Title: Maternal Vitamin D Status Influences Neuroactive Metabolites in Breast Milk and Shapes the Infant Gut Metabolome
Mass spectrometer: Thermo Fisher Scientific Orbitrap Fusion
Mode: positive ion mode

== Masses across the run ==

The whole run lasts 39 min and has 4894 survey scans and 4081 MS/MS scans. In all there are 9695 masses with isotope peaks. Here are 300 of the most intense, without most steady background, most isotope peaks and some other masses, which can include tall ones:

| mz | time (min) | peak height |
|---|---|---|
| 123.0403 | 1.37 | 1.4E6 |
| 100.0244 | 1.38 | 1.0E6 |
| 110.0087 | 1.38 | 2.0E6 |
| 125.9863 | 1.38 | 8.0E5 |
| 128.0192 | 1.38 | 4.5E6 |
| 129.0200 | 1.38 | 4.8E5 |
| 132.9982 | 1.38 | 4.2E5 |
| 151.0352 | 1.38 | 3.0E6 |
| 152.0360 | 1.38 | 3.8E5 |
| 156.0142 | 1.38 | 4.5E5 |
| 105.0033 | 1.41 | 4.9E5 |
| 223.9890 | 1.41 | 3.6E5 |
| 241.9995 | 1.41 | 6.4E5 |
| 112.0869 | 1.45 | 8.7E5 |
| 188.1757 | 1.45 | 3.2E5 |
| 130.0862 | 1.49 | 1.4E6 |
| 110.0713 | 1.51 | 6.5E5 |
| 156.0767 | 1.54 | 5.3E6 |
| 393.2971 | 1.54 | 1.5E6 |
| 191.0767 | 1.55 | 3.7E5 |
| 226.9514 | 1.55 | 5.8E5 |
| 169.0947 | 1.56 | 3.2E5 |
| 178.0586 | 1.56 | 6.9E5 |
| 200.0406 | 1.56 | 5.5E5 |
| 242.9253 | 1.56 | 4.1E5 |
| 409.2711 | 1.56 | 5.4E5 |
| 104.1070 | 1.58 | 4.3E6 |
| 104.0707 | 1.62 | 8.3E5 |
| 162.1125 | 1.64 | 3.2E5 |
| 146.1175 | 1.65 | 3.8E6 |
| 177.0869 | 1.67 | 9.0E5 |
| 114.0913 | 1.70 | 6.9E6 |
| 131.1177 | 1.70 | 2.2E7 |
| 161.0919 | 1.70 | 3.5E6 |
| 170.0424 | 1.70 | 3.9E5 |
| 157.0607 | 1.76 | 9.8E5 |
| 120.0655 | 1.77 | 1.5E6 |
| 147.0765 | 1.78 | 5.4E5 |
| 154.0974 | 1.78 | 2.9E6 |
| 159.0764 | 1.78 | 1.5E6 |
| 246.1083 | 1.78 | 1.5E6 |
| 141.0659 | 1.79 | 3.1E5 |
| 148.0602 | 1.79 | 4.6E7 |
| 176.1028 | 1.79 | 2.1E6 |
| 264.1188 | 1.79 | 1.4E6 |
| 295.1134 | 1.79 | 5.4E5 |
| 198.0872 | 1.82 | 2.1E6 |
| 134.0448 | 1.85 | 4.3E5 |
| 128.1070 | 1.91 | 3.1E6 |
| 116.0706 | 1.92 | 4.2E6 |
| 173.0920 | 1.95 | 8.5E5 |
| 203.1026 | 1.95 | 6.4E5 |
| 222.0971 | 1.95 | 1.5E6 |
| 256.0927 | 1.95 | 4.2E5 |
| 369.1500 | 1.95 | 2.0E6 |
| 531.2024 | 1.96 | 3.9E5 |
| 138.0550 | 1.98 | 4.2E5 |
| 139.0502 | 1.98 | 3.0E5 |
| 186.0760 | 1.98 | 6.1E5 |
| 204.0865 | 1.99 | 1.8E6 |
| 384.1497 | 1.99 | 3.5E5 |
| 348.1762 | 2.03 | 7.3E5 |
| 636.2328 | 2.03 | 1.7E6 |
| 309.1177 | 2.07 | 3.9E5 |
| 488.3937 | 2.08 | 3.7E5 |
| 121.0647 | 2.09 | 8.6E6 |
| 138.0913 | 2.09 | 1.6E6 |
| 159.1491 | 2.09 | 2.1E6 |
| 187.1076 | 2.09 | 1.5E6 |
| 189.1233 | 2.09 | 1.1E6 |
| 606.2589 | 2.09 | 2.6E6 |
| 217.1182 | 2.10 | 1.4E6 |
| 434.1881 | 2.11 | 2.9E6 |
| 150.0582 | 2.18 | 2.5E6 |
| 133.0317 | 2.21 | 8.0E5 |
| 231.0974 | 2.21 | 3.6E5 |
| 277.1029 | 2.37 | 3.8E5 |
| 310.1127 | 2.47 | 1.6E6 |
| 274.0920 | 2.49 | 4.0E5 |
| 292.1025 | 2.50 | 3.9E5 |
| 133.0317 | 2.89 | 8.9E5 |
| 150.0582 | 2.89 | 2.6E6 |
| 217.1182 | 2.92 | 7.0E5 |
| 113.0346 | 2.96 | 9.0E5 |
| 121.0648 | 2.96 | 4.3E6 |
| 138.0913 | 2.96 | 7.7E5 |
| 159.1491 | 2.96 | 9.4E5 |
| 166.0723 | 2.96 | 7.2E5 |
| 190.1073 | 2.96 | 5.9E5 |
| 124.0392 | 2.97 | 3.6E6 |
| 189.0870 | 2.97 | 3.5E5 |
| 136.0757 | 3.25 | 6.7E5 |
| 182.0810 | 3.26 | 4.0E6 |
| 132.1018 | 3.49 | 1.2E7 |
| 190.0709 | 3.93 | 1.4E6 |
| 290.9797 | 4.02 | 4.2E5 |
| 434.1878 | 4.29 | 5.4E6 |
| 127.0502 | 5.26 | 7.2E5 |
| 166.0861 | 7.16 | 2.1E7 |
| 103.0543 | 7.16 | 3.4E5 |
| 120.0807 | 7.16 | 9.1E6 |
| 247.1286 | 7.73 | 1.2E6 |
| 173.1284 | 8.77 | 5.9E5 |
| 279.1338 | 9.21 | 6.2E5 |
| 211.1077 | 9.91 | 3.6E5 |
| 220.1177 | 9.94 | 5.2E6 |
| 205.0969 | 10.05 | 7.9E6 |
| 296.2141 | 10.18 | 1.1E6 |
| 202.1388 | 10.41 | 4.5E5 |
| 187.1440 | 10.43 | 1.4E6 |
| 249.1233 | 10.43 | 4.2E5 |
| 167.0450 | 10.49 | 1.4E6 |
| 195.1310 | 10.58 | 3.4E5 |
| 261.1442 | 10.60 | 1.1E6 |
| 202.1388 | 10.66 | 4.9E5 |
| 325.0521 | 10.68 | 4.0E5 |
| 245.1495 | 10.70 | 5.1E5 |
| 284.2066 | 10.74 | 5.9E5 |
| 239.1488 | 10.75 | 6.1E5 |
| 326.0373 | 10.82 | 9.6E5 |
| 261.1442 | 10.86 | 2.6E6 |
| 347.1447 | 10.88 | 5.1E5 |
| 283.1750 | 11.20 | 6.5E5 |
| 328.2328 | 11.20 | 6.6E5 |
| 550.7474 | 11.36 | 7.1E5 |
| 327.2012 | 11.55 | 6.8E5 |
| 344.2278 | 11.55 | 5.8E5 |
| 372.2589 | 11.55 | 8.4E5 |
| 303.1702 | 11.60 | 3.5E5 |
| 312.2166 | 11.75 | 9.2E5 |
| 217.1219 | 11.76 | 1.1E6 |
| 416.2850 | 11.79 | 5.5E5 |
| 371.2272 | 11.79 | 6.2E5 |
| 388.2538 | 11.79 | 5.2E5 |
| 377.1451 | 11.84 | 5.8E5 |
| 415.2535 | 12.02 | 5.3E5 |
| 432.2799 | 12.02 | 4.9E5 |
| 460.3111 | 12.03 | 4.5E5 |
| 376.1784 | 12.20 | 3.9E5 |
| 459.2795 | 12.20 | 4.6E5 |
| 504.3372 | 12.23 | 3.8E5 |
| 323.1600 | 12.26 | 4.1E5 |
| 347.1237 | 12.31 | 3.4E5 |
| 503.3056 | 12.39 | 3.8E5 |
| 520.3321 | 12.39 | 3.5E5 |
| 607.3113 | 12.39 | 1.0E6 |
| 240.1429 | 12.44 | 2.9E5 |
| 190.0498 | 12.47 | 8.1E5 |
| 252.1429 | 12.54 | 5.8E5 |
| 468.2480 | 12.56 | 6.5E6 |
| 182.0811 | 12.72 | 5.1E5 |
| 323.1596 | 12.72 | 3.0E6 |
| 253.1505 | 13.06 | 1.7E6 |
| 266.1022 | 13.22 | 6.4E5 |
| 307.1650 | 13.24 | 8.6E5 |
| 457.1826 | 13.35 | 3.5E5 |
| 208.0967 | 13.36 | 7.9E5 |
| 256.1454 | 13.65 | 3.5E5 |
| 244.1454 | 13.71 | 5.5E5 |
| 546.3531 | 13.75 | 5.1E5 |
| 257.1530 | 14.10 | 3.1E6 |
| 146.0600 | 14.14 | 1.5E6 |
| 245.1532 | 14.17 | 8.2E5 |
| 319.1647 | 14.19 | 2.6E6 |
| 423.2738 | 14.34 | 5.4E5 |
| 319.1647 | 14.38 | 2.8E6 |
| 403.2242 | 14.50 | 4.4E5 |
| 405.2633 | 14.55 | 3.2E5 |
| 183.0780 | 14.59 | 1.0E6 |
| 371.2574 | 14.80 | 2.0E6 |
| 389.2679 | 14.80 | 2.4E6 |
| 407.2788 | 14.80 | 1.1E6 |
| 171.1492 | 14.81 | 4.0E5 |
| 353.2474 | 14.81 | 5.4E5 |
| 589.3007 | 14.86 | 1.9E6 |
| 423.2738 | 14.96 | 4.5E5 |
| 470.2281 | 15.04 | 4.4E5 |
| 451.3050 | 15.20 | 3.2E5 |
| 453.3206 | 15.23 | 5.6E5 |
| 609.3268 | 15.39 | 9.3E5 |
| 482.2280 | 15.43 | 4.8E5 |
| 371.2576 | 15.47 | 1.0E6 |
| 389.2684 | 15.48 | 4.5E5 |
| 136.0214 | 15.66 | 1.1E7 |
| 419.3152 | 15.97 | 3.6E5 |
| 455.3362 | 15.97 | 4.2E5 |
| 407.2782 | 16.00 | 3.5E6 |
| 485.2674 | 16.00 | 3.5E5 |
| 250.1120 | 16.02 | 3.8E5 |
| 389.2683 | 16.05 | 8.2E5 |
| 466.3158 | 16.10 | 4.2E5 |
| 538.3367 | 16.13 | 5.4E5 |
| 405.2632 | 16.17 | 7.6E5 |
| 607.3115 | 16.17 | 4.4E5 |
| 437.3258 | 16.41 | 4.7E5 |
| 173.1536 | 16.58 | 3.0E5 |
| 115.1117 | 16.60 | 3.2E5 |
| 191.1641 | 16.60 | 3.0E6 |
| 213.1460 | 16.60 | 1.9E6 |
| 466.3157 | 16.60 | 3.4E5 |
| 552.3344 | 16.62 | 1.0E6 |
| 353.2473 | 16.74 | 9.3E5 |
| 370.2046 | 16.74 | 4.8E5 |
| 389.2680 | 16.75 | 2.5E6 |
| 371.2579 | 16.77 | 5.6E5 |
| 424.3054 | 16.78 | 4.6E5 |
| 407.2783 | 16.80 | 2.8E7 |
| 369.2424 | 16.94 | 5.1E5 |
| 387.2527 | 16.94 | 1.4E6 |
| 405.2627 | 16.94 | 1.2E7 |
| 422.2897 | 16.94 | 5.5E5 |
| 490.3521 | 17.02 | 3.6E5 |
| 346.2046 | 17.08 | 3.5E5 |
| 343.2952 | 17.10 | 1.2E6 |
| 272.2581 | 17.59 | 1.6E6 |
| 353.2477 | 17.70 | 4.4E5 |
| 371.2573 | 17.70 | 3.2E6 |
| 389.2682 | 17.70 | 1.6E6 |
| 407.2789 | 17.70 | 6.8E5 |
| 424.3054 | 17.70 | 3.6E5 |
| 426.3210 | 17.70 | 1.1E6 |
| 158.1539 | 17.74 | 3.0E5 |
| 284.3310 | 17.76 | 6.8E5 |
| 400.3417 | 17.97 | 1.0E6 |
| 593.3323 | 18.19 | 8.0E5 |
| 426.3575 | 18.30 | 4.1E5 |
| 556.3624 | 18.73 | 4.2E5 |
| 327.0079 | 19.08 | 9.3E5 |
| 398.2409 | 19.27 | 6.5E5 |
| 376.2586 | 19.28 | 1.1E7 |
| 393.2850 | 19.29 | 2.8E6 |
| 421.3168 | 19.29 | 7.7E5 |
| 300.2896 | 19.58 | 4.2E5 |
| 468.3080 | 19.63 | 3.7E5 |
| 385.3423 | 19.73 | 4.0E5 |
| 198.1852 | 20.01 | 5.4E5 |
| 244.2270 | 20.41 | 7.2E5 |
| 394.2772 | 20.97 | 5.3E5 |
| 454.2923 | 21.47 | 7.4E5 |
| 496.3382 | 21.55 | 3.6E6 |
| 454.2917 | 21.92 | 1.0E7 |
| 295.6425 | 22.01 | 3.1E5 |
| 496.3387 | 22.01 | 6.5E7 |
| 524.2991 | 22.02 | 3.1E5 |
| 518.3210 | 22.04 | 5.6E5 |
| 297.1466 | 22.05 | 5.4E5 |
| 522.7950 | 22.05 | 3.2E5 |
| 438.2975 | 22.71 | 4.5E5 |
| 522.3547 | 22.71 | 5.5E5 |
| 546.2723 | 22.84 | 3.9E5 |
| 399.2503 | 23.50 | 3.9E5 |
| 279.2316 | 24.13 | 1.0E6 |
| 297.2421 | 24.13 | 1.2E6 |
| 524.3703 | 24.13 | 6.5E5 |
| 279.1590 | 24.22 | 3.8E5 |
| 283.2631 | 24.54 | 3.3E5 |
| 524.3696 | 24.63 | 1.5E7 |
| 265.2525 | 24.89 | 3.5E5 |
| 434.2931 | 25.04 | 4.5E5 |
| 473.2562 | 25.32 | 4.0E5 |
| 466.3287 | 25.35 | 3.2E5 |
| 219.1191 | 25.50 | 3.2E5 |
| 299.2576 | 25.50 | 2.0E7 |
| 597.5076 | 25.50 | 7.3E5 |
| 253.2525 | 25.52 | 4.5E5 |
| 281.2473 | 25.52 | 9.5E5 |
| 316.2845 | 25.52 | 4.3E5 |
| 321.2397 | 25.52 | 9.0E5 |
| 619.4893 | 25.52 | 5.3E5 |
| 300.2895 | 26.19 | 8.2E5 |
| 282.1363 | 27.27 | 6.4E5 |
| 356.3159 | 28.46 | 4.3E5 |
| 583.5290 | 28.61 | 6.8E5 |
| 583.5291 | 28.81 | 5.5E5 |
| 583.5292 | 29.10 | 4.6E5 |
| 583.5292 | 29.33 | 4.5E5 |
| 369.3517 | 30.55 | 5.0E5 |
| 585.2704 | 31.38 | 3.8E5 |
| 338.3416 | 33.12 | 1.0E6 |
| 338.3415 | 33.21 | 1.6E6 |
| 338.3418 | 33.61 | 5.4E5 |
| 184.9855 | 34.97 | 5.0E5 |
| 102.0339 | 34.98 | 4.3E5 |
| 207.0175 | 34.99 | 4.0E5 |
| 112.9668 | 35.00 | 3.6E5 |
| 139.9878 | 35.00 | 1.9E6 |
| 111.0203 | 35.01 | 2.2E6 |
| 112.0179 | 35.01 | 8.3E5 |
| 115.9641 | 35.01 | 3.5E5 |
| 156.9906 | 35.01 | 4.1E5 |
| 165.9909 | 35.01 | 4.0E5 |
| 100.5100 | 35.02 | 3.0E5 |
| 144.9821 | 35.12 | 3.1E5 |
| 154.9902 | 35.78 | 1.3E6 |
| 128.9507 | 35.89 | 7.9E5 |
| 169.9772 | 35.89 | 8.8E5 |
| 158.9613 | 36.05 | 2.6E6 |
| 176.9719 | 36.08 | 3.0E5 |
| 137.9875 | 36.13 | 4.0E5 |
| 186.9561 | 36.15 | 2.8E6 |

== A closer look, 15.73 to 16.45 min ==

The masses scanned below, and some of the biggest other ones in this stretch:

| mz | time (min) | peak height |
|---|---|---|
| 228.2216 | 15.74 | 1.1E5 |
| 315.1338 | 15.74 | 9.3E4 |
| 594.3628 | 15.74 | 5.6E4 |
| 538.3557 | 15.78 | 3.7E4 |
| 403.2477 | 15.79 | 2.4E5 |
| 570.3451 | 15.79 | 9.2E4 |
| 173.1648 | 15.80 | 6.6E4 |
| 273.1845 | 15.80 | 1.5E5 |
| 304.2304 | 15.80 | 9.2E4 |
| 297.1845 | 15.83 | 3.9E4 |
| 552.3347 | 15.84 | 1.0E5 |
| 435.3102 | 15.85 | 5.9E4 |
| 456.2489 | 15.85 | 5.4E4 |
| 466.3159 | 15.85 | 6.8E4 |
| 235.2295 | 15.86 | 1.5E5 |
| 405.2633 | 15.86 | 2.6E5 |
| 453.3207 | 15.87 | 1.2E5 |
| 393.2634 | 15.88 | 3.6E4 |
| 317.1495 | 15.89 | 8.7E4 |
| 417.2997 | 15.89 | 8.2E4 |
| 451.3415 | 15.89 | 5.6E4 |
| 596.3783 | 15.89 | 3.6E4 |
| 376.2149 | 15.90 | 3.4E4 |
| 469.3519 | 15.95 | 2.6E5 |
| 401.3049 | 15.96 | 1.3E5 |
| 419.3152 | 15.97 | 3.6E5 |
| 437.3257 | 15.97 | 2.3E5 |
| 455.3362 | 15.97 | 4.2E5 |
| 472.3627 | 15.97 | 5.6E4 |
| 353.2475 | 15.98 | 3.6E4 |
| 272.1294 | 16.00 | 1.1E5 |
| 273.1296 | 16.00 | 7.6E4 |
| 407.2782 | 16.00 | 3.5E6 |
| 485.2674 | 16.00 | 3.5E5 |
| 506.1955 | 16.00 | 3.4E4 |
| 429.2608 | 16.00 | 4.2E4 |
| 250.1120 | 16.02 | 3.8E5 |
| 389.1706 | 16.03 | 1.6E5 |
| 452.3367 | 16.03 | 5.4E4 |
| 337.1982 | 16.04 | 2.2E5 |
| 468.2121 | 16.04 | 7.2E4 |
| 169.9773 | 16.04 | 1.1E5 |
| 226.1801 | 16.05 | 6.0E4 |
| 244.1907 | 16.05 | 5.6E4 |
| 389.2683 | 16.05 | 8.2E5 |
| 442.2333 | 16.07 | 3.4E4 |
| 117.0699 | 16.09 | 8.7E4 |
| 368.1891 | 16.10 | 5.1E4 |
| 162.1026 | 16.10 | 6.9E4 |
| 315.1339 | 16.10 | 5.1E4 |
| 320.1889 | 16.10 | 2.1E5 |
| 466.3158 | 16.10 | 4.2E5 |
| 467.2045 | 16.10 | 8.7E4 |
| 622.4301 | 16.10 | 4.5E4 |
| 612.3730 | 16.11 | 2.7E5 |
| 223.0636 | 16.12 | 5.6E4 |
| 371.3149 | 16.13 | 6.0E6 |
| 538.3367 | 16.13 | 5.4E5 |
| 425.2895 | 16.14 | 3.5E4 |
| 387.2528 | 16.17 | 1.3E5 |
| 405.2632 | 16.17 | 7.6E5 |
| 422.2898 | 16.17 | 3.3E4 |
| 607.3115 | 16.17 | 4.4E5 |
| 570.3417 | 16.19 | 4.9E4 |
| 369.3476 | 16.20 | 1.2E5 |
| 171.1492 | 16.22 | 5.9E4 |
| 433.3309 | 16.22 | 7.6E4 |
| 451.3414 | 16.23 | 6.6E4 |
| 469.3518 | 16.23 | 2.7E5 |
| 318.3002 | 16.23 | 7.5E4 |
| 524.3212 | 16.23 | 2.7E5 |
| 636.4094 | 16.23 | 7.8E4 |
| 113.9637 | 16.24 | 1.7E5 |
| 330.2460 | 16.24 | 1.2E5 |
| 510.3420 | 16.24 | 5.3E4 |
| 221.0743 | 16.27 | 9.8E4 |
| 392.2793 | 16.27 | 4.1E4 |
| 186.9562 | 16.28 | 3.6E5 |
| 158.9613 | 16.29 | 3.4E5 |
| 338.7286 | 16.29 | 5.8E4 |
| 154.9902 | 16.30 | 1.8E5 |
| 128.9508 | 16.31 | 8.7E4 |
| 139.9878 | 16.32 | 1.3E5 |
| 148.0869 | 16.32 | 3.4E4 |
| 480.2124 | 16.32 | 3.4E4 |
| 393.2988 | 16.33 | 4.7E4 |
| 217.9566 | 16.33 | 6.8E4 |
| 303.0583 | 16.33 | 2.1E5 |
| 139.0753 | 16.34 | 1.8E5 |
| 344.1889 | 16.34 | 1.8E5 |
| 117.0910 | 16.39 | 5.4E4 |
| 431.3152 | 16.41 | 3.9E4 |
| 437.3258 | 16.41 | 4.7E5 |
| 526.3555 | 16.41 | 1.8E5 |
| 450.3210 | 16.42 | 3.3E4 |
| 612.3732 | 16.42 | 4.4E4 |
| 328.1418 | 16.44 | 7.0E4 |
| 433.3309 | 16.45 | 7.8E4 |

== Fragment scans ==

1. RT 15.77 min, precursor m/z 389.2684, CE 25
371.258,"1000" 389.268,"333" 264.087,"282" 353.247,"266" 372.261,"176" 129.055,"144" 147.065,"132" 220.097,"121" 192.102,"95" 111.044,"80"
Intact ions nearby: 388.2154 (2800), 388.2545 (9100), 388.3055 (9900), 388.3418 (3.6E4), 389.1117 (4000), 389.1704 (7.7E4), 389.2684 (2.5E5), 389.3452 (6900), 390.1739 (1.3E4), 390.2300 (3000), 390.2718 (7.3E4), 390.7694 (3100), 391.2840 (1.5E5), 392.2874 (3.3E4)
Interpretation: Ion formula C24H37O4+; adduct and structure open. Likely class: Steroids and steroid derivatives. May be an in-source fragment.
Assigned peaks:
- 111.044 C6H7O2+
- 129.055 C6H9O3+
- 147.065 C6H11O4+
- 353.247 C24H33O2+ (loss of 2 H2O)
- 371.258 C24H35O3+ (loss of H2O)
- 389.268 C24H37O4+ precursor

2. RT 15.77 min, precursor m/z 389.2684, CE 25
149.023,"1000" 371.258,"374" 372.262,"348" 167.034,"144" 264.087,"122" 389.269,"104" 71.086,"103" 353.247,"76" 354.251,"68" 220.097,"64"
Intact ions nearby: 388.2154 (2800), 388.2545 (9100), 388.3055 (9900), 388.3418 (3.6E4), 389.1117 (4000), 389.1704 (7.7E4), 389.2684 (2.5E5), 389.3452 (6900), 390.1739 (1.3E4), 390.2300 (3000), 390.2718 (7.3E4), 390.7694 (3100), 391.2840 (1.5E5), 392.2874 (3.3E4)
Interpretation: Ion formula C24H37O4+; adduct and structure open. May be an in-source fragment.
Assigned peaks:
- 71.086 C5H11+
- 149.023 C8H5O3+
- 167.034 C8H7O4+
- 353.247 C24H33O2+ (loss of 2 H2O)
- 371.258 C24H35O3+ (loss of H2O)
- 389.269 C24H37O4+ precursor

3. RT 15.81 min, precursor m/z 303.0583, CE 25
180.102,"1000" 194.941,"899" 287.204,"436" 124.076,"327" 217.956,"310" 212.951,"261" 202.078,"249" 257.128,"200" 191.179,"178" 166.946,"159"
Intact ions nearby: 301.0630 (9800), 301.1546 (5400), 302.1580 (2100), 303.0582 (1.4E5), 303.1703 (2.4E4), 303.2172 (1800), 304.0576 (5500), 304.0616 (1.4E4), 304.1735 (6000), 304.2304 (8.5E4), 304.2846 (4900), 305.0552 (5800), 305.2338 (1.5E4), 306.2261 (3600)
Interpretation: Likely inorganic or metal-containing ion. This scan alone may not settle the call.

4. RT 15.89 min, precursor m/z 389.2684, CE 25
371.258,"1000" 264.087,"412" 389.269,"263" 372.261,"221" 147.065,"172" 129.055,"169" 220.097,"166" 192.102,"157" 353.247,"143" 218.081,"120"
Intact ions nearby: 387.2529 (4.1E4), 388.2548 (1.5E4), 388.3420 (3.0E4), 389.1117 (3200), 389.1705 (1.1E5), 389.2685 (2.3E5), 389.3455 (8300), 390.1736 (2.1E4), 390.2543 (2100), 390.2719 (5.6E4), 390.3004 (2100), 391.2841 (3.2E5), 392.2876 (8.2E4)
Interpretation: Ion formula C24H37O4+; adduct and structure open. Likely class: Steroids and steroid derivatives.
Assigned peaks:
- 129.055 C6H9O3+
- 147.065 C6H11O4+
- 353.247 C24H33O2+ (loss of 2 H2O)
- 371.258 C24H35O3+ (loss of H2O)
- 389.269 C24H37O4+ precursor
Ranked candidates:
- alpha-Phocaecholic acid, CC(CC(O)C(=O)O)C1CCC2C3C(O)CC4CC(O)CCC4(C)C3CC(O)C12C as [M+H-2H2O]+: 0.10
- 3alpha-Hydroxy-15-oxo-5beta-chol-8-en-24-oic Acid, CC(CCC(=O)O)C1CC(=O)C2C3=C(CCC21C)C1(C)CCC(O)CC1CC3 as [M+H]+: 0.03
- not listed: 0.87

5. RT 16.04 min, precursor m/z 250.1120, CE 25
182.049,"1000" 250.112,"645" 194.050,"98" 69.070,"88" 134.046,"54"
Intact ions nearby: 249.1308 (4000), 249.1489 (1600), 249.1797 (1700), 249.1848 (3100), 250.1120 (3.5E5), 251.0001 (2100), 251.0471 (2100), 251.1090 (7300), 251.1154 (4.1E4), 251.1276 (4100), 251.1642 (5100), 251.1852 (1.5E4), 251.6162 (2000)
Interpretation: Tentatively N-(3-methylbut-2-enyl)-2-methylsulfanyl-7H-purin-6-amine, CSc1nc(NCC=C(C)C)c2[nH]cnc2n1 (C11H15N5S, [M+H]+).
Assigned peaks:
- 69.070 C5H9+
- 134.046 C5H4N5+
- 182.049 C6H8N5S+ (loss of C5H8)
- 194.050 C7H8N5S+ (loss of C4H8)
- 250.112 C11H16N5S+ precursor
Ranked candidates for C11H15N5S [M+H]+:
- N-(3-methylbut-2-enyl)-2-methylsulfanyl-7H-purin-6-amine, CSc1nc(NCC=C(C)C)c2[nH]cnc2n1: 0.62
- not listed: 0.38

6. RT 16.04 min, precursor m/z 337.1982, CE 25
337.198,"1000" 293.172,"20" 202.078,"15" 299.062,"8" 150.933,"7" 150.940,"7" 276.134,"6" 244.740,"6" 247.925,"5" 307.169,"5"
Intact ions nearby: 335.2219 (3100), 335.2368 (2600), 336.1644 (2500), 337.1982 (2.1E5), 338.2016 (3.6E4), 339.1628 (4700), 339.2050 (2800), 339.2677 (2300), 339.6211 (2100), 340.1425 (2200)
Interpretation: Tentatively C1CN(c2nc(N3CCOCC3)nc(N3CCOCC3)n2)CCO1 (C15H24N6O3, [M+H]+).

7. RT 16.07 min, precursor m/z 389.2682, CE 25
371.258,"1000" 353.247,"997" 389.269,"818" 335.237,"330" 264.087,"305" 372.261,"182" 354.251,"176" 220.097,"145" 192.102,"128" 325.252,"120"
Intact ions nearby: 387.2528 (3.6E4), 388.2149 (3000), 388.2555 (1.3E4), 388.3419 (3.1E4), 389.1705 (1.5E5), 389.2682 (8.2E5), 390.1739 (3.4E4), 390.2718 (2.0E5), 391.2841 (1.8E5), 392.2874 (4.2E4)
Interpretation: Ion formula C24H37O4+; adduct and structure open. Likely class: Steroids and steroid derivatives.
Assigned peaks:
- 325.252 C23H33O+ (loss of CH2O2 + H2O)
- 335.237 C24H31O+ (loss of 3 H2O)
- 353.247 C24H33O2+ (loss of 2 H2O)
- 371.258 C24H35O3+ (loss of H2O)
- 389.269 C24H37O4+ precursor

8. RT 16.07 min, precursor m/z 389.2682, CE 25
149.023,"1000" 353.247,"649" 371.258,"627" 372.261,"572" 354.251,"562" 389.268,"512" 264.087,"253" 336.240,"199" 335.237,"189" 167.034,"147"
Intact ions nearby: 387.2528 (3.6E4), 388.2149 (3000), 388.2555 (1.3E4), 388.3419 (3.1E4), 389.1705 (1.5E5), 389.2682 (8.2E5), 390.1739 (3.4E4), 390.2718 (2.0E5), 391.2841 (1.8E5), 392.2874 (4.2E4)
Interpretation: Ion formula C24H37O4+; adduct and structure open. Likely class: Steroids and steroid derivatives.
Assigned peaks:
- 149.023 C8H5O3+
- 167.034 C8H7O4+
- 335.237 C24H31O+ (loss of 3 H2O)
- 353.247 C24H33O2+ (loss of 2 H2O)
- 371.258 C24H35O3+ (loss of H2O)
- 389.268 C24H37O4+ precursor
Ranked candidates:
- 3,12-Diketocholanic acid, CC(CCC(=O)O)C1CCC2C3CCC4CC(=O)CCC4(C)C3CC(=O)C12C as [M+H]+: 0.27
- CC(CCC(=O)O)C1CC(=O)C2=C3CCC4CC(O)CCC4(C)C3CCC21C as [M+H]+: 0.14
- CC(CCC(=O)O)C1CCC2C3C(O)C(O)C4CC(O)CCC4(C)C3CC(O)C12C as [M+H-2H2O]+: 0.05
- 3,6-Diketocholanic acid, CC(CCC(=O)O)C1CCC2C3CC(=O)C4CC(=O)CCC4(C)C3CCC12C as [M+H]+: 0.03
- not listed: 0.51

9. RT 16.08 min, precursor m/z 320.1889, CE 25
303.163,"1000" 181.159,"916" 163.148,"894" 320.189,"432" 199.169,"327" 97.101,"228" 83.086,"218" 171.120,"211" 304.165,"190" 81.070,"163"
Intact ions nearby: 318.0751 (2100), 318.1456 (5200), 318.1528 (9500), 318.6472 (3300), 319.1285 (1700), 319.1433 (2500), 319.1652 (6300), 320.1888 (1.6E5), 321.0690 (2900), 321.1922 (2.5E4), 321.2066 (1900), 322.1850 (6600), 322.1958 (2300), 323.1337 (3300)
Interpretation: Likely formula C15H29NO4S ([M+H]+, ion C15H30NO4S+). Likely class: Carboxylic acids and derivatives.
Assigned peaks:
- 81.070 C6H9+
- 83.086 C6H11+
- 97.101 C7H13+
- 163.148 C12H19+
- 171.120 C10H19S+
- 181.159 C12H21O+
- 199.169 C12H23O2+
- 303.163 C15H27O4S+ (loss of NH3)
- 320.189 C15H30NO4S+ precursor
Ranked candidates for C15H29NO4S [M+H]+:
- CCCCCCCCCC(CC(=O)O)SCC(N)C(=O)O (in silico): 0.19
- not listed: 0.81

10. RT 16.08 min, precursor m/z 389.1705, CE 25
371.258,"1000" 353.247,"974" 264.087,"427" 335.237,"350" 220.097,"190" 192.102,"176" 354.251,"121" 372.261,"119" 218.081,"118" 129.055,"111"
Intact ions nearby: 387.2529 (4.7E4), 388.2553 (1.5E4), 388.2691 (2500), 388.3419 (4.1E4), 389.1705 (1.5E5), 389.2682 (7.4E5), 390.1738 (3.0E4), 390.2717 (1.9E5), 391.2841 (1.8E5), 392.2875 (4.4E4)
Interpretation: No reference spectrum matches. Formula: undetermined. Small ions: 129.055 C6H9O3+. The spectrum may be mixed.

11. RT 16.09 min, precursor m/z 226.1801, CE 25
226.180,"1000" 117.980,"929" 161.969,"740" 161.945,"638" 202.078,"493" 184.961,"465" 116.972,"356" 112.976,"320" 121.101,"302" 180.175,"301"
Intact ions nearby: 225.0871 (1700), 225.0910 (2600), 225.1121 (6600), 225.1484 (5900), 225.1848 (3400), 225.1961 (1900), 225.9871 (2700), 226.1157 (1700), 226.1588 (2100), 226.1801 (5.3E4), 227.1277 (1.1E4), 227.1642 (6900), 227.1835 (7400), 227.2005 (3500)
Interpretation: Ion formula probably C13H24NO2+. Much of the strong signal is not assigned to this ion.

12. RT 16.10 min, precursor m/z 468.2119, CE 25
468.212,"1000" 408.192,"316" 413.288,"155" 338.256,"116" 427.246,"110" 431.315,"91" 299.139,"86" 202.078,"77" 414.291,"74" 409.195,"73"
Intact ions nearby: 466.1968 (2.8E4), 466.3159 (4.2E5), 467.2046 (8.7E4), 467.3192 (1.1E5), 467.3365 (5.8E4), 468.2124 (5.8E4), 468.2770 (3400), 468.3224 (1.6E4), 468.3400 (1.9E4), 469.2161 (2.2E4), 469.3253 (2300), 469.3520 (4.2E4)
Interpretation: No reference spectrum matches. Formula: undetermined. Precursor loses C2H4O2 to 408.192.

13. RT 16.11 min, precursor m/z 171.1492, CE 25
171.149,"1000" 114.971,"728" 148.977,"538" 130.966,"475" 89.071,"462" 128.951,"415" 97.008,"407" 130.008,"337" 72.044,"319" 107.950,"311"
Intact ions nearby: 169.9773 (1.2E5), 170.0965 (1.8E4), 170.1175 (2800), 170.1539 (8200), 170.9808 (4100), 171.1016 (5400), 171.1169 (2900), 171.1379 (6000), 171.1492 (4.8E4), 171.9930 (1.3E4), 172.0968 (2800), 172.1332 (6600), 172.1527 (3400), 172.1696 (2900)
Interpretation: Ion formula probably C9H19N2O+. This spectrum alone may not be enough to confirm it. Much of the strong signal is not assigned to this ion.

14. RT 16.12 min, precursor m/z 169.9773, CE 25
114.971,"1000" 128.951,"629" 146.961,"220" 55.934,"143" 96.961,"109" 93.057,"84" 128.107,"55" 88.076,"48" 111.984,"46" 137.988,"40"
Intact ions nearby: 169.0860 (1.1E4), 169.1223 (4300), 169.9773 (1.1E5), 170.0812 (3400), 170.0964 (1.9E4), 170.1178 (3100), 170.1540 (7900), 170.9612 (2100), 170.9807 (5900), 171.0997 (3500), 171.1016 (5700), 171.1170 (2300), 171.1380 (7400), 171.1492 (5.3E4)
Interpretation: Likely inorganic or metal-containing ion.

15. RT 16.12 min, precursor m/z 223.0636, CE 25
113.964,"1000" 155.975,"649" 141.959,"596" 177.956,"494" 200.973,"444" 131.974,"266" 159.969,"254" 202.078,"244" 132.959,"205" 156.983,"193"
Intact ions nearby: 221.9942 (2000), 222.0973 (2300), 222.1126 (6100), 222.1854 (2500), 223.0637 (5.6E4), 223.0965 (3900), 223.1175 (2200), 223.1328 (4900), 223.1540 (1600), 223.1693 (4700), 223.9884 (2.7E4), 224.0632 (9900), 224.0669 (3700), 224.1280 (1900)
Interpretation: Likely inorganic or metal-containing ion. This scan alone may not settle the call.

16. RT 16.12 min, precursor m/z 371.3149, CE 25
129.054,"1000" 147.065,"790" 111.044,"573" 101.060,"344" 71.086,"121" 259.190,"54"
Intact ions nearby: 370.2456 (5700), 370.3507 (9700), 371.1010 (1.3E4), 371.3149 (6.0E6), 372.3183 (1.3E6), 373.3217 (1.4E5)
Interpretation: [M+H]+, C22H42O4, C(C)C(CCCC)COC(=O)CCCCC(=O)OCC(CC)CCCC, Di(2-ethylhexyl) adipate [level 2].
Assigned peaks:
- 71.086 C5H11+
- 101.060 C5H9O2+
- 111.044 C6H7O2+
- 129.054 C6H9O3+
- 147.065 C6H11O4+
- 259.190 C14H27O4+ (piece *OC(=O)CCCCC(=O)OCC(CC)CCCC)

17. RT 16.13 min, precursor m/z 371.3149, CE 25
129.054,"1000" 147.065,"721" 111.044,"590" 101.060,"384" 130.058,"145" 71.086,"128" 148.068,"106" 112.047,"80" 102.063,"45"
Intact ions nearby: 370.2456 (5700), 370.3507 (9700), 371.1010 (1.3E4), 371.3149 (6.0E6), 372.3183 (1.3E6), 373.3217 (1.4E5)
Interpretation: [M+H]+, C22H42O4, CCCCC(CC)COC(=O)CCCCC(=O)OCC(CC)CCCC, Di(2-ethylhexyl) adipate [level 2]. Belongs to Lipids and lipid-like molecules / Fatty Acyls.
Assigned peaks:
- 71.086 C5H11+
- 101.060 C5H9O2+
- 111.044 C6H7O2+
- 129.054 C6H9O3+
- 147.065 C6H11O4+

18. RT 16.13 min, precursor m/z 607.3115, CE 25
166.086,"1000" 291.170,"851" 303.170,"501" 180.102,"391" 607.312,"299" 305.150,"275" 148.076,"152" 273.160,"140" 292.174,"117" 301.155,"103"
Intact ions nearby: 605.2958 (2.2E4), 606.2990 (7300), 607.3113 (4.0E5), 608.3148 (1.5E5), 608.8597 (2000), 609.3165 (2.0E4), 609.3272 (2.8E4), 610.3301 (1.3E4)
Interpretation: Likely formula C33H42N4O7 ([M+H]+, ion C33H43N4O7+). Likely class: Tetrapyrroles and derivatives.
Assigned peaks:
- 148.076 C9H10NO+
- 166.086 C9H12NO2+
- 180.102 C10H14NO2+
- 273.160 C16H21N2O2+
- 291.170 C16H23N2O3+
- 301.155 C17H21N2O3+
- 303.170 C17H23N2O3+
- 305.150 C16H21N2O4+
- 607.312 C33H43N4O7+ precursor

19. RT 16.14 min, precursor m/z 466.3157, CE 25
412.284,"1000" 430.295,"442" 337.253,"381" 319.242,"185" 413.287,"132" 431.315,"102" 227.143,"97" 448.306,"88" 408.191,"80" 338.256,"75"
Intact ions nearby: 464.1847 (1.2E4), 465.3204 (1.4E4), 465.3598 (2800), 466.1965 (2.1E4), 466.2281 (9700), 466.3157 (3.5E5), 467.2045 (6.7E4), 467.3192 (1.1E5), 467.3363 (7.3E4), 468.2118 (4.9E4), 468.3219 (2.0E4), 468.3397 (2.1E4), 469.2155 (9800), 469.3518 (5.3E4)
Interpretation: C26H43NO6, [M+H]+: glycocholic acid or an isomer (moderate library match). CC(CCC(=O)NCC(=O)O)C1CCC2C3C(O)CC4CC(O)CCC4(C)C3CC(O)C12C.
Assigned peaks:
- 227.143 C16H19O+
- 319.242 C24H31+
- 337.253 C24H33O+
- 412.284 C26H38NO3+ (loss of 3 H2O)
- 430.295 C26H40NO4+ (loss of 2 H2O)
- 448.306 C26H42NO5+ (loss of H2O)

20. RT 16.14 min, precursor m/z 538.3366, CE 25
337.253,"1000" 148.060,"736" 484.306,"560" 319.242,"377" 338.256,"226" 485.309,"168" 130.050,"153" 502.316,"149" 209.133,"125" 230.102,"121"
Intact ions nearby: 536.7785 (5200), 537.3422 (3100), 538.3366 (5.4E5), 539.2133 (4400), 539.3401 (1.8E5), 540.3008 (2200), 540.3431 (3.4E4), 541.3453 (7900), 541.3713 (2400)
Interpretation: C29H47NO8, seen as [M+H]+. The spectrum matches Glu-CA, C(CC(C)C1CCC2C3C(O)CC4CC(O)CCC4(C)C3CC(O)C12C)C(=O)NC(CCC(=O)O)C(=O)O (MSI level 2).
Assigned peaks:
- 130.050 C5H8NO3+
- 148.060 C5H10NO4+ (piece *NC(CCC(=O)O)C(=O)O)
- 209.133 C16H17+
- 230.102 C10H16NO5+ (piece *C(C)CCC(=O)NC(CCC(=O)O)C(=O)O)
- 484.306 C29H42NO5+ (loss of 3 H2O)
- 502.316 C29H44NO6+ (loss of 2 H2O)

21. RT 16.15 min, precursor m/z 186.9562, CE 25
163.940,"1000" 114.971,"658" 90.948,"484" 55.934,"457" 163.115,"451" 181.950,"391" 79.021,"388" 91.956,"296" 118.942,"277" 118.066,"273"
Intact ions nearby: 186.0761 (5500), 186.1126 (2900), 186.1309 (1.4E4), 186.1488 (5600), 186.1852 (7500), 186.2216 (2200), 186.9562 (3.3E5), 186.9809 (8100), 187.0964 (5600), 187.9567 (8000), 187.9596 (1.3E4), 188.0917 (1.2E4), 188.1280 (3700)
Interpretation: Likely inorganic or metal-containing ion.

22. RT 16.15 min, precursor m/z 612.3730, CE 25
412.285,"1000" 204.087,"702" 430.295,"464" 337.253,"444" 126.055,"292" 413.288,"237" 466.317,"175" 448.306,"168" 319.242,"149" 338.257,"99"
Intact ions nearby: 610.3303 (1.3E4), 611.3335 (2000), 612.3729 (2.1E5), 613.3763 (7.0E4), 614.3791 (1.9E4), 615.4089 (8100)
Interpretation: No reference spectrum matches. Formula: undetermined. Precursor loses C6H10O4 to 466.317. Small ions: 126.055 C6H8NO2+.

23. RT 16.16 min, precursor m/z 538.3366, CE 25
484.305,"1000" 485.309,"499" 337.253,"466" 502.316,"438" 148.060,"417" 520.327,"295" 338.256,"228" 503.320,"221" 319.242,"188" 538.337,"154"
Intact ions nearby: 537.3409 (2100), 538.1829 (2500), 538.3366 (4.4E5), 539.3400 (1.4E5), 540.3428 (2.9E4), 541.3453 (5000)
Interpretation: [M+H]+ of C29H47NO8. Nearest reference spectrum Glu-CA, C12CC(O)CCC1(C)C1CC(O)C3(C)C(C(C)CCC(=O)NC(CCC(=O)O)C(=O)O)CCC3C1C(O)C2; the fit is partial, so an isomer is as likely.
Assigned peaks:
- 148.060 C5H10NO4+
- 484.305 C29H42NO5+ (loss of 3 H2O)
- 502.316 C29H44NO6+ (loss of 2 H2O)
- 538.337 C29H48NO8+ precursor

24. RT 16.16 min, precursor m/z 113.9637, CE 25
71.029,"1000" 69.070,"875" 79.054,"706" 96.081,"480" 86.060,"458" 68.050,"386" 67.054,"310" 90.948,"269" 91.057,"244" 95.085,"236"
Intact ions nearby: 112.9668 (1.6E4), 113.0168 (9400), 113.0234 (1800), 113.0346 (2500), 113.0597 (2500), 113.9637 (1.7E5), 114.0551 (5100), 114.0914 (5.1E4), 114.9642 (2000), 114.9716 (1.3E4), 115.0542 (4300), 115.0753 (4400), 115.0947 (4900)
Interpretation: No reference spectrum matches. Formula: undetermined.

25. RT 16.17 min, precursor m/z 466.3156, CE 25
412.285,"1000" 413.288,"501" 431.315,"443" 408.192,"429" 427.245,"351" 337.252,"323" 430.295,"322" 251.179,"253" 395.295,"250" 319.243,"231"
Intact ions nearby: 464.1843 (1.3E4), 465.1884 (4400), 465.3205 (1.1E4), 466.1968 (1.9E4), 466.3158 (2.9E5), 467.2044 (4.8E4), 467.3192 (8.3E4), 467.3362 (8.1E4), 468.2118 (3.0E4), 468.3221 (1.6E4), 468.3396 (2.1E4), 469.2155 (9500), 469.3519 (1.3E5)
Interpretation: Ion formula C26H44NO6+; adduct and structure open. Likely class: Steroids and steroid derivatives.
Assigned peaks:
- 251.179 C19H23+
- 319.243 C24H31+
- 337.252 C24H33O+
- 412.285 C26H38NO3+ (loss of 3 H2O)
- 413.288 C23H41O6+ (loss of C3H3N)
- 430.295 C26H40NO4+ (loss of 2 H2O)

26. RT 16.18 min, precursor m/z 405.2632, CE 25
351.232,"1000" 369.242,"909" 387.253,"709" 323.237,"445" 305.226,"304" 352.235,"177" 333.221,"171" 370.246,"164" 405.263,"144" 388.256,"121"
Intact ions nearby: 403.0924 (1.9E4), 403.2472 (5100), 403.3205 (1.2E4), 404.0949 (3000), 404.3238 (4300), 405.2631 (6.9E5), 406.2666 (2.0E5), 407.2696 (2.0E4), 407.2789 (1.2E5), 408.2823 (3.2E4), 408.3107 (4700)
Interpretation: [M+H]+, C24H36O5, CC(CCC(=O)O)C1CCC2C3C(=O)CC4CC(O)CCC4(C)C3CC(=O)C12C, 3a-7,12-diketo-cholanic-acid [level 2]. Belongs to Lipids and lipid-like molecules > Steroids and steroid derivatives.
Assigned peaks:
- 305.226 C23H29+
- 323.237 C23H31O+
- 333.221 C24H29O+
- 351.232 C24H31O2+ (loss of 3 H2O)
- 369.242 C24H33O3+ (loss of 2 H2O)
- 387.253 C24H35O4+ (loss of H2O)
- 405.263 C24H37O5+ precursor

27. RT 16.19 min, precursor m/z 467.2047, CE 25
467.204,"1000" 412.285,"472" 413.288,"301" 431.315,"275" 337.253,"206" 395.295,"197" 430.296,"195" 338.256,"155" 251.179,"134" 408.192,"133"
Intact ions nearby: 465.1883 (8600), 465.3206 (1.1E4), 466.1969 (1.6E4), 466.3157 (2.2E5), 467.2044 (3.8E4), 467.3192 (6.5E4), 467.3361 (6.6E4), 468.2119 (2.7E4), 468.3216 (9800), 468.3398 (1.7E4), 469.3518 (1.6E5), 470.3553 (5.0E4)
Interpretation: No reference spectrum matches. Formula: undetermined. The spectrum may be mixed.

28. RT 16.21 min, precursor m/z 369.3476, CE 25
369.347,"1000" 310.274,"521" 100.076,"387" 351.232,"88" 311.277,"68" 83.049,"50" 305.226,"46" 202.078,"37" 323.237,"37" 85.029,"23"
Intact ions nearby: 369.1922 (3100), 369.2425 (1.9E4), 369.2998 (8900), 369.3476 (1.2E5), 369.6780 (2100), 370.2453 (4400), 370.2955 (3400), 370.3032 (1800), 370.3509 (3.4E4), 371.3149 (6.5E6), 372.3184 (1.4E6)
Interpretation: Ion formula C22H45N2O2+; adduct and structure open.
Assigned peaks:
- 83.049 C5H7O+
- 85.029 C4H5O2+
- 100.076 C5H10NO+
- 310.274 C19H36NO2+ (loss of C3H9N)
- 369.347 C22H45N2O2+ precursor

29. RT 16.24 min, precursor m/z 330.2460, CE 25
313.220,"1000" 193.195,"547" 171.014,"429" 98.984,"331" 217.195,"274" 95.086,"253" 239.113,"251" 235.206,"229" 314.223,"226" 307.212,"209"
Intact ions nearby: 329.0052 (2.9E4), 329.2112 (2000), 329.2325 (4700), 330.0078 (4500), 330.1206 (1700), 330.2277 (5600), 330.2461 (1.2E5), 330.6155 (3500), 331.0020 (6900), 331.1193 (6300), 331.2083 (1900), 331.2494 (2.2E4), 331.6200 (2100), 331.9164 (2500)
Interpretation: Ion formula probably C18H36NO2S+.
Assigned peaks:
- 95.086 C7H11+
- 193.195 C14H25+
- 217.195 C16H25+
- 235.206 C16H27O+
- 313.220 C18H33O2S+ (loss of NH3)

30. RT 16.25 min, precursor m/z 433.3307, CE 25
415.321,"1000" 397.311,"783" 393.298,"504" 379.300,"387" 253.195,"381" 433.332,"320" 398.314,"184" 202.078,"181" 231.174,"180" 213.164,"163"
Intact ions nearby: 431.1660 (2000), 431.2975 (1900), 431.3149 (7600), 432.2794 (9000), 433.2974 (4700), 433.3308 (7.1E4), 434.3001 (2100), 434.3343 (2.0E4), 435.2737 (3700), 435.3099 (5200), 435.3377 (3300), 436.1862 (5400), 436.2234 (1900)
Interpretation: Ion formula C27H45O4+; adduct and structure open.
Assigned peaks:
- 213.164 C16H21+
- 231.174 C16H23O+
- 379.300 C27H39O+ (loss of 3 H2O)
- 397.311 C27H41O2+ (loss of 2 H2O)
- 415.321 C27H43O3+ (loss of H2O)
- 433.332 C27H45O4+ precursor

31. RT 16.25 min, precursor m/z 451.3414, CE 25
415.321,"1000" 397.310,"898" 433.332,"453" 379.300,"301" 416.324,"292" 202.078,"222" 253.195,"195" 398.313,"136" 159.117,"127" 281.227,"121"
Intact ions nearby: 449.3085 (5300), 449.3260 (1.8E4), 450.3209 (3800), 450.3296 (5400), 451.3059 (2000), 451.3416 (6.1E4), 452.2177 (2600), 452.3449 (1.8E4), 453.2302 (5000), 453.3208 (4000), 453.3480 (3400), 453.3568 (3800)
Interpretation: Ion formula C27H47O5+; adduct and structure open. Likely class: Steroids and steroid derivatives.
Assigned peaks:
- 159.117 C12H15+
- 379.300 C27H39O+
- 397.310 C27H41O2+ (loss of 3 H2O)
- 415.321 C27H43O3+ (loss of 2 H2O)
- 433.332 C27H45O4+ (loss of H2O)

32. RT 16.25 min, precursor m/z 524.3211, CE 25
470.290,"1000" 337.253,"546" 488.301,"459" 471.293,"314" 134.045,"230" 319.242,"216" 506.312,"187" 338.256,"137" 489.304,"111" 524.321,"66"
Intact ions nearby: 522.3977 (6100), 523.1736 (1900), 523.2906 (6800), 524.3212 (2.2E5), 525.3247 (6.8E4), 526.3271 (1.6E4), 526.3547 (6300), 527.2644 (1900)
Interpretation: C28H45NO8, [M+H]+: Asp-CA or an isomer (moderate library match). CC(CCC(=O)NC(CC(=O)O)C(=O)O)C1CCC2C3C(O)CC4CC(O)CCC4(C)C3CC(O)C12C.
Assigned peaks:
- 134.045 C4H8NO4+
- 470.290 C28H40NO5+ (loss of 3 H2O)
- 488.301 C28H42NO6+ (loss of 2 H2O)
- 524.321 C28H46NO8+ precursor

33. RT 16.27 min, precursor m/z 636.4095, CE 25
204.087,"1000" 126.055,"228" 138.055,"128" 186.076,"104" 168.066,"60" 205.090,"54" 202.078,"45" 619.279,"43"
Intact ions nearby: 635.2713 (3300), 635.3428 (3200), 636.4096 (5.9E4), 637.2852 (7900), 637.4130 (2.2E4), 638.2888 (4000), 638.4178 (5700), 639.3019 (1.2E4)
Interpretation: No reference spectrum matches. Ranked ion formulas (unconfirmed): C35H58NO9+ 0.79. Under C35H58NO9+: peaks explained: 204.087 C8H14NO5+, 186.076 C8H12NO4+, 168.066 C8H10NO3+.

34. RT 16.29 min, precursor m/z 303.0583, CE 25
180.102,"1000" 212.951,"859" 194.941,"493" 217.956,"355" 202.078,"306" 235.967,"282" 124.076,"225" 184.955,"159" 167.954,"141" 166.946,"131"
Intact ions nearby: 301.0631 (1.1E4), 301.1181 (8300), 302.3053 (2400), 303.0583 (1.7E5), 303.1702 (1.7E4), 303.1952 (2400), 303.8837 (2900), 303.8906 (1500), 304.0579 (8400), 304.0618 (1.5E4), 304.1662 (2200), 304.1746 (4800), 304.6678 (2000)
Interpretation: Likely inorganic or metal-containing ion. This scan alone may not settle the call.

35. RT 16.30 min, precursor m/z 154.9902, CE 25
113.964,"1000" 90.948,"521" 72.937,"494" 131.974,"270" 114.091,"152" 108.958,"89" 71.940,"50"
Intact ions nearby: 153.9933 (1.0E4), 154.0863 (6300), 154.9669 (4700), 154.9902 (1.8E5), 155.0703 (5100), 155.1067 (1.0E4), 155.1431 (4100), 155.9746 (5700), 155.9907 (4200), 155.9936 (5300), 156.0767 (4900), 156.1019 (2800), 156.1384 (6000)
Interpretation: Likely inorganic or metal-containing ion.

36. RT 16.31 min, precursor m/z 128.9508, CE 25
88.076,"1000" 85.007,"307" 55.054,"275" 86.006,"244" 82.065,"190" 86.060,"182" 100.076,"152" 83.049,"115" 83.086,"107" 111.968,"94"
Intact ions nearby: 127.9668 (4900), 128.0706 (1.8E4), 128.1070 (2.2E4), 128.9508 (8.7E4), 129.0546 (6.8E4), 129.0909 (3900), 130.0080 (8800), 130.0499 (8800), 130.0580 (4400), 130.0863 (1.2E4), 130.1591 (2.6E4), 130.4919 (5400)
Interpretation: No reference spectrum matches. Formula: undetermined.

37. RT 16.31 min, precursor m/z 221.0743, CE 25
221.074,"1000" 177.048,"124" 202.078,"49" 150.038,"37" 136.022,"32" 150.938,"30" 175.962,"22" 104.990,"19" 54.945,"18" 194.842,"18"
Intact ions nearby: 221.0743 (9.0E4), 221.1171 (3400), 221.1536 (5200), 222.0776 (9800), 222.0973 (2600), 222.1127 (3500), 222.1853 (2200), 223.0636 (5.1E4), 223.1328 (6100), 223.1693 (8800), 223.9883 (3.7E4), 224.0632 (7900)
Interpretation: Ion formula probably C11H13N2OS+. This spectrum alone may not be enough to confirm it.
Assigned peaks:
- 136.022 C7H6NS+ (loss of C4H7NO)
- 150.038 C8H8NS+ (loss of C3H5NO)
- 177.048 C9H9N2S+ (loss of C2H4O)
- 221.074 C11H13N2OS+ precursor
Ranked candidates for C11H12N2OS [M+H]+:
- 2-(4-Morpholinyl)benzothiazole, c1ccc2sc(N3CCOCC3)nc2c1: 0.43
- not listed: 0.57

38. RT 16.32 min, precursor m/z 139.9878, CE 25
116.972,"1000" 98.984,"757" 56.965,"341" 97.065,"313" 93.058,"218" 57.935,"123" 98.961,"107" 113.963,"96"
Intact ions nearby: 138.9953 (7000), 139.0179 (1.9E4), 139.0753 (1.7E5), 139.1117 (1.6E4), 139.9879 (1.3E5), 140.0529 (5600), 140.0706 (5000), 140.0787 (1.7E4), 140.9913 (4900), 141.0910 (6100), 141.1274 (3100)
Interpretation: Likely inorganic or metal-containing ion.

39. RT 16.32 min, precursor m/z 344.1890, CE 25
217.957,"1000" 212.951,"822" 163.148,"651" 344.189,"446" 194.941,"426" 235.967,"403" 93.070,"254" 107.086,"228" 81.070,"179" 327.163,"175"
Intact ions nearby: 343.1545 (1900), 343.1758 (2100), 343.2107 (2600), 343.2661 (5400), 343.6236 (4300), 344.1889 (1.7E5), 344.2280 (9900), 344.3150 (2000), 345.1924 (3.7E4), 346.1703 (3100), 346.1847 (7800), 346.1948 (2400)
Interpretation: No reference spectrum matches. Formula: undetermined. Precursor loses NH3 to 327.163. Small ions: 163.148 C12H19+, 107.086 C8H11+, 93.070 C7H9+, 81.070 C6H9+.

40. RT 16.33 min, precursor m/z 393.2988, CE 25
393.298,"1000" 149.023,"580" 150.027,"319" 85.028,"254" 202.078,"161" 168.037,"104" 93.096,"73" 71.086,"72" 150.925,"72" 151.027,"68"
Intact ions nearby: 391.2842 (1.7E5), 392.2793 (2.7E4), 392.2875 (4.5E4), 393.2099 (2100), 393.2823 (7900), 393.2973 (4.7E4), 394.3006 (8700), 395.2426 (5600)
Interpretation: Ion formula probably C22H42NaO4+. Another ion of the same compound would help confirm this.

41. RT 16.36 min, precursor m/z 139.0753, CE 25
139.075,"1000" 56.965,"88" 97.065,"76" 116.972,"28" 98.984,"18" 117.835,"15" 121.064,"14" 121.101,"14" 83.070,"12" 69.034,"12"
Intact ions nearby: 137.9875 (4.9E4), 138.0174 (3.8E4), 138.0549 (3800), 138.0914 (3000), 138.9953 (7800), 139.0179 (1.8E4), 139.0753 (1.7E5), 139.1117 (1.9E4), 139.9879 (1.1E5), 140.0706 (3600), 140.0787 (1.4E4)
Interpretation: Ion formula probably C8H11O2+.

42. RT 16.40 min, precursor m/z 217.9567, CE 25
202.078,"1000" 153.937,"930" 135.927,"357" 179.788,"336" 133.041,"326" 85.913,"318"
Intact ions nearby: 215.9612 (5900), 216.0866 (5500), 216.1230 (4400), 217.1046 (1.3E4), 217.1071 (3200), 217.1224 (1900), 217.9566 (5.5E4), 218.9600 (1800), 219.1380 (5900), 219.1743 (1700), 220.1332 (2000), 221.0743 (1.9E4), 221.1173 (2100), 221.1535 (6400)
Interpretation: Likely inorganic or metal-containing ion.

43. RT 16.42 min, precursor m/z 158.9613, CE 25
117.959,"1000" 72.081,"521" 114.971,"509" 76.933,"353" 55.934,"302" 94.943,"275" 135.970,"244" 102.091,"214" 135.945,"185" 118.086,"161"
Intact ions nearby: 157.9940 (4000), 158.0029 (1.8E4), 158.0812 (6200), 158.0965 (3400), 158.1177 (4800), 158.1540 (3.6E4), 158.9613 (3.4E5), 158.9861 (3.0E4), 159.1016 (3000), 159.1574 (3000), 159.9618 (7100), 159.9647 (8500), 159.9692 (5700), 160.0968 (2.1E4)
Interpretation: Likely salt cluster ion.

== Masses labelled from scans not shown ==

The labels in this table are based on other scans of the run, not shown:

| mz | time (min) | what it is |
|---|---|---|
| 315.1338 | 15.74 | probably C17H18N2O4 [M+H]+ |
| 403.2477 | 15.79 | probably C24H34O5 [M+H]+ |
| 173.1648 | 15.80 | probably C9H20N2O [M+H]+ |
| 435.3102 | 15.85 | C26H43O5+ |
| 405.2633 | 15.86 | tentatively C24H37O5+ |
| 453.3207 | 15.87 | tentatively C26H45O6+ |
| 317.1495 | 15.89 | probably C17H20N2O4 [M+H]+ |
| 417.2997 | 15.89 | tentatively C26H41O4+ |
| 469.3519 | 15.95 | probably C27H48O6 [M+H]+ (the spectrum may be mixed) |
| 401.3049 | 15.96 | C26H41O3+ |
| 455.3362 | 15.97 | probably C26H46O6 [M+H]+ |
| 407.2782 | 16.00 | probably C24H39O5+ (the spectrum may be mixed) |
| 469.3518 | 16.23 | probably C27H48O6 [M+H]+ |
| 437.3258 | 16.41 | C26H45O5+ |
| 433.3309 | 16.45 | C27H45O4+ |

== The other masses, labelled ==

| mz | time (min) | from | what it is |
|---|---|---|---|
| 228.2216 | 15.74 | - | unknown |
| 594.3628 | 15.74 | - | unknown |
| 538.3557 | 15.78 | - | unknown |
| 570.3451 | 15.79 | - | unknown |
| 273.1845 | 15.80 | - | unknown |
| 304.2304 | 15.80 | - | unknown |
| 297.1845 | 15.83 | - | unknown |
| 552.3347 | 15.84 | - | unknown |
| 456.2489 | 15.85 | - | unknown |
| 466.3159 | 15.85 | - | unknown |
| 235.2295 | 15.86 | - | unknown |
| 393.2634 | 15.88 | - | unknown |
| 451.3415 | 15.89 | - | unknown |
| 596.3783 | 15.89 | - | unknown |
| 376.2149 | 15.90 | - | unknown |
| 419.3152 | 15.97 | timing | probably [M+H-2H2O]+ of the molecule that gives 455.3362 (C26H46O6) |
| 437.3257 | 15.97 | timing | probably [M+H-H2O]+ of the molecule that gives 455.3362 (C26H46O6) |
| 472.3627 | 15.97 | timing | probably [M+NH4]+ of the molecule that gives 455.3362 (C26H46O6) |
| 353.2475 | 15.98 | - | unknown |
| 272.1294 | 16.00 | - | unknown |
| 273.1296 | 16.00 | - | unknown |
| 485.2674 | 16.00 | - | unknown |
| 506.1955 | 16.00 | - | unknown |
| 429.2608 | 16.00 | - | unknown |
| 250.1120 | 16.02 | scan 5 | tentatively N-(3-methylbut-2-enyl)-2-methylsulfanyl-7H-purin-6-amine, C11H15N5S [M+H]+ |
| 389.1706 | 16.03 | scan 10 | unknown |
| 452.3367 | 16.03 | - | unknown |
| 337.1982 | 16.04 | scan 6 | tentatively C1CN(c2nc(N3CCOCC3)nc(N3CCOCC3)n2)CCO1, C15H24N6O3 [M+H]+, usually a lab contaminant |
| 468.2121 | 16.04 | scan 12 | unknown |
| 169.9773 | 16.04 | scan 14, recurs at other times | probably an inorganic or metal-containing ion (perhaps background, or a peak's tail) |
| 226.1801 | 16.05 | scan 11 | tentatively C13H24NO2+ (the spectrum may be mixed) |
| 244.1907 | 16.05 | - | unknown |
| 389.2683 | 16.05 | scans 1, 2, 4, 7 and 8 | C24H37O4+ |
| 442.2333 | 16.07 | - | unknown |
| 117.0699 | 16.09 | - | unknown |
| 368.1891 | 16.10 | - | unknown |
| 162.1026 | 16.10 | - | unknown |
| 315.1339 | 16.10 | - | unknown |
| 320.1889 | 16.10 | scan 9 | probably C15H29NO4S [M+H]+ |
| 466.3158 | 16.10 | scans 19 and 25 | tentatively glycocholic acid or an isomer, C26H43NO6 [M+H]+ |
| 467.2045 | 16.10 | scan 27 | unknown |
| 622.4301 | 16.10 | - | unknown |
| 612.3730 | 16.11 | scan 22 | unknown |
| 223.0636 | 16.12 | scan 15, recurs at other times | probably an inorganic or metal-containing ion (perhaps background, or a peak's tail) |
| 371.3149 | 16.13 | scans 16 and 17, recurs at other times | putatively Di(2-ethylhexyl) adipate, C22H42O4 [M+H]+, usually a lab contaminant (perhaps background, or a peak's tail) |
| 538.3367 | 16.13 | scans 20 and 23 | putatively Glu-CA, C29H47NO8 [M+H]+ |
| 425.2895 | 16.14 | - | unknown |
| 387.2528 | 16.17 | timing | probably [M+H-H2O]+ of the molecule that gives 405.2632 (putatively 3a-7,12-diketo-cholanic-acid) |
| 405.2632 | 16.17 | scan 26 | putatively 3a-7,12-diketo-cholanic-acid, C24H36O5 [M+H]+ |
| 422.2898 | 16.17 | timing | probably [M+NH4]+ of the molecule that gives 405.2632 (putatively 3a-7,12-diketo-cholanic-acid) |
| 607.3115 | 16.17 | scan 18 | probably C33H42N4O7 [M+H]+ |
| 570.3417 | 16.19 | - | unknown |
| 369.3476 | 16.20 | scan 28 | C22H45N2O2+ |
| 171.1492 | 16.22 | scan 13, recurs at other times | tentatively C9H19N2O+ (the spectrum may be mixed) (perhaps background, or a peak's tail) |
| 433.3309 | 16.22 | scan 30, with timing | probably [M+H-2H2O]+ of the molecule that gives 469.3518 (C27H48O6) |
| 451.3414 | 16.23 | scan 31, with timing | probably [M+H-H2O]+ of the molecule that gives 469.3518 (C27H48O6) |
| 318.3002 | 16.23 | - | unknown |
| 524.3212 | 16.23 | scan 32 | tentatively Asp-CA or an isomer, C28H45NO8 [M+H]+ |
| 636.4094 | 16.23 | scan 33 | unknown |
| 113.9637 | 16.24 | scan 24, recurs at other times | unknown (perhaps background, or a peak's tail) |
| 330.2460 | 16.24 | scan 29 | tentatively C18H36NO2S+ |
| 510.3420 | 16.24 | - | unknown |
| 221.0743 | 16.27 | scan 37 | tentatively C11H13N2OS+ |
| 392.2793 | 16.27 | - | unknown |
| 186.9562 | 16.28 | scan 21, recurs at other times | probably an inorganic or metal-containing ion (perhaps background, or a peak's tail) |
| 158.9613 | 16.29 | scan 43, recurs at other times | probably a salt cluster ion (perhaps background, or a peak's tail) |
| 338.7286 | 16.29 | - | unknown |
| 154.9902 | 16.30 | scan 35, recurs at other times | probably an inorganic or metal-containing ion (perhaps background, or a peak's tail) |
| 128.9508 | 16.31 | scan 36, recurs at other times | unknown (perhaps background, or a peak's tail) |
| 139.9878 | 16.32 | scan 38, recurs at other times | probably an inorganic or metal-containing ion (perhaps background, or a peak's tail) |
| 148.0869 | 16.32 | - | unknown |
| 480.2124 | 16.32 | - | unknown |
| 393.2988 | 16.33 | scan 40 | tentatively C22H42NaO4+ |
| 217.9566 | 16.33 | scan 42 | probably an inorganic or metal-containing ion |
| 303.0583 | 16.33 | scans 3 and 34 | probably an inorganic or metal-containing ion |
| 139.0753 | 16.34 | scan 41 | tentatively C8H11O2+ |
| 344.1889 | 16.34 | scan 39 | unknown |
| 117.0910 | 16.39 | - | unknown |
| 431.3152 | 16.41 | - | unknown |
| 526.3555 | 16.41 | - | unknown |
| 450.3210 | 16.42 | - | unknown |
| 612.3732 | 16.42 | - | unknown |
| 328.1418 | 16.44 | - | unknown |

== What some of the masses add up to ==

- At 15.97 min, 4 masses probably come from one molecule, C26H46O6: 455.3362 [M+H]+, 472.3627 [M+NH4]+, 437.3257 [M+H-H2O]+ and 419.3152 [M+H-2H2O]+.
- At 16.17 min, 3 masses probably come from one molecule, putatively 3a-7,12-diketo-cholanic-acid (C24H36O5): 405.2632 [M+H]+, 422.2898 [M+NH4]+ and 387.2528 [M+H-H2O]+.
- At 16.23 min, 3 masses probably come from one molecule, C27H48O6: 469.3518 [M+H]+, 451.3414 [M+H-H2O]+ and 433.3309 [M+H-2H2O]+.